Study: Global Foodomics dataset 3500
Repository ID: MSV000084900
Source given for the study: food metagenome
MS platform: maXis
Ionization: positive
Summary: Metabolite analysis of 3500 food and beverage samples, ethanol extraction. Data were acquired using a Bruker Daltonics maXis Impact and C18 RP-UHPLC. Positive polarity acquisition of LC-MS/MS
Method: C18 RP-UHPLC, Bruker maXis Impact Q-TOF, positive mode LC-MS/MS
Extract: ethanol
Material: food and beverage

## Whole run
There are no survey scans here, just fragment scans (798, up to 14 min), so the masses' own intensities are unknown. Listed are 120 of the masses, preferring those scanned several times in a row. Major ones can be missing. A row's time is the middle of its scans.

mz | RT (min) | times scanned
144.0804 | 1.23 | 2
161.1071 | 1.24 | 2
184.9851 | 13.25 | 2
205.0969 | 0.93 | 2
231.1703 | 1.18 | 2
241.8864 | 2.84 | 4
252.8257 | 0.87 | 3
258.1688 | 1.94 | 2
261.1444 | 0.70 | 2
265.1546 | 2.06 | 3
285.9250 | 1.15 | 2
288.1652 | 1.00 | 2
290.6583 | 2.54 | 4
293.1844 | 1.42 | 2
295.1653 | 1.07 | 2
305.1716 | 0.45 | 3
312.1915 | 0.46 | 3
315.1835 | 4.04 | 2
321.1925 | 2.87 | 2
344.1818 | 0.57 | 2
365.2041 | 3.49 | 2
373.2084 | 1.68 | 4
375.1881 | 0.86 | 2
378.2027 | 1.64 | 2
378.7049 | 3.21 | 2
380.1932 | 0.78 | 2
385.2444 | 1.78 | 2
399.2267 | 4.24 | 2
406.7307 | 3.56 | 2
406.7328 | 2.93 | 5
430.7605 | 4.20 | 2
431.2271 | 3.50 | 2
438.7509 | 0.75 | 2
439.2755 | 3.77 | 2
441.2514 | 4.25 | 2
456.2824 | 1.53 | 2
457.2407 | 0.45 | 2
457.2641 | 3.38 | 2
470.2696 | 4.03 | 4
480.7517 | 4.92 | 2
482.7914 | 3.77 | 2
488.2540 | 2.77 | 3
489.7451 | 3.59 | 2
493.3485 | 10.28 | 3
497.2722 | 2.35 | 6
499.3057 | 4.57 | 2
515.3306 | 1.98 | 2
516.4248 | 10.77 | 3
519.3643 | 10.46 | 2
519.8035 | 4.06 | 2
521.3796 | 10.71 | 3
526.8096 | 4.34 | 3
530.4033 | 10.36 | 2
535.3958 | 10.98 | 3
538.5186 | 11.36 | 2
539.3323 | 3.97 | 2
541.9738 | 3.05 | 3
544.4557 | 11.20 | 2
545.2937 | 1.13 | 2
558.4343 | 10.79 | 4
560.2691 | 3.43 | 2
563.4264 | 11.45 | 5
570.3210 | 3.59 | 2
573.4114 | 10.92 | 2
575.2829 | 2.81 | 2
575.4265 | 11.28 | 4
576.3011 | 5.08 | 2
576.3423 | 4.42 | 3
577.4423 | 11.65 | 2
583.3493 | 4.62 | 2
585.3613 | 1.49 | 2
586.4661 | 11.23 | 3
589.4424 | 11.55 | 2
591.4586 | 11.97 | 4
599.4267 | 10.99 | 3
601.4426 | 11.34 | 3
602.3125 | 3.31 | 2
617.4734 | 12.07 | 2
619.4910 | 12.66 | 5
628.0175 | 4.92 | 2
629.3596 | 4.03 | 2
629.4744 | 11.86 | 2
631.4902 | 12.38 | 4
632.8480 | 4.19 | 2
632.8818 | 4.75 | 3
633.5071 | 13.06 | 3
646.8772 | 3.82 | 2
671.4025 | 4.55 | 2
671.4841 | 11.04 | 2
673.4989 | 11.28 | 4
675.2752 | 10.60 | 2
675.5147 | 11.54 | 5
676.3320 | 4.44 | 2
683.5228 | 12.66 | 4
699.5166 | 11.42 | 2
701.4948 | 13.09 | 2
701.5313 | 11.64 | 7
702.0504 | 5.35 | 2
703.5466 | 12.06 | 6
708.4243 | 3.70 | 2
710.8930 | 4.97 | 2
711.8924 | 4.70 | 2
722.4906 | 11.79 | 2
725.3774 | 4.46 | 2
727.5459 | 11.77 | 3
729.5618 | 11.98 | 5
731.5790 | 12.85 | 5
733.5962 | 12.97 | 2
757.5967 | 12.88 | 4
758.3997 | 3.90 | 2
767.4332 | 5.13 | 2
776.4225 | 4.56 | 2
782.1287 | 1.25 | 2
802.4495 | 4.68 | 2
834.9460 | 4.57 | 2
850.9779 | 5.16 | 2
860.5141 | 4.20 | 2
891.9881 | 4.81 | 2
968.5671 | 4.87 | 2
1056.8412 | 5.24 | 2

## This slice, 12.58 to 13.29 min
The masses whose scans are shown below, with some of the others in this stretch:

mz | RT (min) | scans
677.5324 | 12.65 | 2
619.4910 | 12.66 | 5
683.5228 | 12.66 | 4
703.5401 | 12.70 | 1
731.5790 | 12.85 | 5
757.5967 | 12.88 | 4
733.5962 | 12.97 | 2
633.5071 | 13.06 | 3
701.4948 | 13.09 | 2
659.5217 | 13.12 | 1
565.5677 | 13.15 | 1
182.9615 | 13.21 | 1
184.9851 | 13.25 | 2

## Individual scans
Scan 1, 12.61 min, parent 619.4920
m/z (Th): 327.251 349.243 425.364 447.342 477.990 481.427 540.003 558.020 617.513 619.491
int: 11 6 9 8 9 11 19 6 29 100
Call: Composition C36H68NaO6+; not identified further. A better scan would help confirm this.

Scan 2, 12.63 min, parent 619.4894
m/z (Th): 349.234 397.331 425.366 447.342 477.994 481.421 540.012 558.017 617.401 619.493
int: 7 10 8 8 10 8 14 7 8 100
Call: Ion formula probably C36H68NaO6+.

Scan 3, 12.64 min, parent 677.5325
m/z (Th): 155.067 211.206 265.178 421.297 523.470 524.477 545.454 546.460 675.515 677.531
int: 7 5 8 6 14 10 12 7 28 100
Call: Ion formula probably C39H74NaO7+. Likely class: Glycerolipids.
Fragment ions:
155.067 C6H12NaO3+
211.206 C14H27O+
545.454 C33H62NaO4+ loss of C6H12O3
677.531 C39H74NaO7+ (precursor)

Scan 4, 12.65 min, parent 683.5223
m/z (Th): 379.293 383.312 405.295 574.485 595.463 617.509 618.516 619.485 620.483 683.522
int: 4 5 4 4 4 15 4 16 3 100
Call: Ion formula probably C41H72NaO6+.
Fragment ions:
405.295 C23H42NaO4+
619.485 C36H68NaO6+ loss of C5H4
683.522 C41H72NaO6+ (precursor)

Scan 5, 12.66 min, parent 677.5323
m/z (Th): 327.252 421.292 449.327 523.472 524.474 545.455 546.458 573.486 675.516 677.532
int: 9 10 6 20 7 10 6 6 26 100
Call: Ion formula probably C39H74NaO7+. Likely class: Glycerolipids.
Fragment ions:
421.292 C23H42NaO5+
523.472 C33H63O4+ loss of C6H11NaO3
545.455 C33H62NaO4+ loss of C6H12O3
677.532 C39H74NaO7+ (precursor)

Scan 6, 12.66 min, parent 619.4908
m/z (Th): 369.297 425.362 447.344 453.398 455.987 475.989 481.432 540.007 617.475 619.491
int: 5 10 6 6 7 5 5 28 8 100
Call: Ion formula probably C36H68NaO6+.

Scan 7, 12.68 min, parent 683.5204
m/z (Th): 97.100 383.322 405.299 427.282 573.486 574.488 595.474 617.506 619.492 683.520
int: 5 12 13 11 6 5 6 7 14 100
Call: Ion formula probably C41H72NaO6+.
Fragment ions:
97.100 C7H13+
427.282 C25H40NaO4+
595.474 C39H63O4+
617.506 C37H70NaO5+ loss of C4H2O
683.520 C41H72NaO6+ (precursor)

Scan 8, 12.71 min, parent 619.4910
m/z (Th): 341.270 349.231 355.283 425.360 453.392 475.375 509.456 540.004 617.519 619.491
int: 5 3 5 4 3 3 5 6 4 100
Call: Ion formula probably C36H68NaO6+.
Fragment ions:
341.270 C20H37O4+
475.375 C28H52NaO4+ loss of C8H16O2
619.491 C36H68NaO6+ (precursor)

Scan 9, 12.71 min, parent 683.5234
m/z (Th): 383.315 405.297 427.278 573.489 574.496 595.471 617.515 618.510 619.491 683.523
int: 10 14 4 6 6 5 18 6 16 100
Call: Ion formula probably C41H72NaO6+.
Fragment ions:
427.278 C25H40NaO4+
573.489 C37H65O4+ loss of C4H7NaO2
574.496 C37H66O4+•
617.515 C39H69O5+ loss of C2H3NaO
683.523 C41H72NaO6+ (precursor)

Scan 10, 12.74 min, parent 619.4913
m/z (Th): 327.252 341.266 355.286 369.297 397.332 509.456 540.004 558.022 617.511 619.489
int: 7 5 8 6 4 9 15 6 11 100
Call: Ion formula probably C36H68NaO6+.

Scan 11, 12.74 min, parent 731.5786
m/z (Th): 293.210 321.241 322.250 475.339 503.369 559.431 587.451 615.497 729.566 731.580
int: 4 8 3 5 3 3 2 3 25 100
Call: Ranked ion formulas (unconfirmed): C45H79O7+ 0.71. The first would be C45H78O7 as [M+H]+. If C45H79O7+: fragments: 615.497 C39H67O5+, 559.431 C35H59O5+, 503.369 C31H51O5+, 475.339 C29H47O5+, 321.241 C20H33O3+, 293.210 C18H29O3+. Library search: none.

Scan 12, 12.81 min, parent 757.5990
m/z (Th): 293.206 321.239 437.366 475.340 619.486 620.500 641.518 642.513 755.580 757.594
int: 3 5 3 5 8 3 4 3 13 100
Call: Composition C45H82NaO7+; not identified further. Likely class: Glycerolipids.
Fragment ions:
293.206 C16H30NaO3+
619.486 C36H68NaO6+ loss of C9H14O
642.513 C39H71NaO5+•
757.594 C45H82NaO7+ (precursor)

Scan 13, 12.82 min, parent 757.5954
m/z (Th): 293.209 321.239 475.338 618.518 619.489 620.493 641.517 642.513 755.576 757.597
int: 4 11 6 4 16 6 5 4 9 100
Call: Ion formula probably C45H82NaO7+.
Fragment ions:
321.239 C18H34NaO3+
642.513 C39H71NaO5+•
757.597 C45H82NaO7+ (precursor)

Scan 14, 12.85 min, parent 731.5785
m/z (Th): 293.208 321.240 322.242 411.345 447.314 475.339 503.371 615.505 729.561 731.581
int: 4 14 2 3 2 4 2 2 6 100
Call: Ion formula probably C43H80NaO7+.
Fragment ions:
293.208 C16H30NaO3+
475.339 C27H48NaO5+
503.371 C29H52NaO5+
731.581 C43H80NaO7+ (precursor)

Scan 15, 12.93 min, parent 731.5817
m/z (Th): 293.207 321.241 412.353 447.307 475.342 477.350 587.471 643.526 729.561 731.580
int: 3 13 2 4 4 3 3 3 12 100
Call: Ion formula probably C43H80NaO7+.
Fragment ions:
293.207 C16H30NaO3+
447.307 C25H44NaO5+
477.350 C27H50NaO5+
731.580 C43H80NaO7+ (precursor)

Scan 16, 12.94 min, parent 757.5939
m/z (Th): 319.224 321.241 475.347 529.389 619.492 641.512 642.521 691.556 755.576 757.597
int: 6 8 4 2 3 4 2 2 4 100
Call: Ion formula probably C45H82NaO7+.
Fragment ions:
529.389 C31H54NaO5+
641.512 C39H70NaO5+ loss of C6H12O2
642.521 C39H71NaO5+•
757.597 C45H82NaO7+ (precursor)

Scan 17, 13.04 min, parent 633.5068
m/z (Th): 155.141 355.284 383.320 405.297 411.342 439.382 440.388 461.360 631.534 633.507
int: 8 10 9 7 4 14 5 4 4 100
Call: Composition C37H70NaO6+; not identified further.

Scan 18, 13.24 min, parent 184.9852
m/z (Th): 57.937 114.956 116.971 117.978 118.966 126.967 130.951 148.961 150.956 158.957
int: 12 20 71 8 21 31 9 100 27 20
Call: Reads as inorganic or metal-containing ion.

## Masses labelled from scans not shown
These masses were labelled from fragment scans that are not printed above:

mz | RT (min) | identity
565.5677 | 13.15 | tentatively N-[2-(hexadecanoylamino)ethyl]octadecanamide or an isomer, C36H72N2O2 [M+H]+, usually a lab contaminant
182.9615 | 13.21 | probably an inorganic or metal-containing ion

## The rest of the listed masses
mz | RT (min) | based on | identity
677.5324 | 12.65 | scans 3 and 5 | tentatively C39H74NaO7+
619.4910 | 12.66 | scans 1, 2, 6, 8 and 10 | probably C36H68NaO6+
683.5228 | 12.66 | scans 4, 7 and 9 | tentatively C41H72NaO6+
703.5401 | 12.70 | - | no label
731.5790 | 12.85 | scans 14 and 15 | tentatively C43H80NaO7+
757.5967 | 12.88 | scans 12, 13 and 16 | C45H82NaO7+
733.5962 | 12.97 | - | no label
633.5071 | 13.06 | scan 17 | probably C37H70NaO6+
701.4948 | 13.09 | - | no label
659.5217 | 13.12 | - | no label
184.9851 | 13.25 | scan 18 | probably an inorganic or metal-containing ion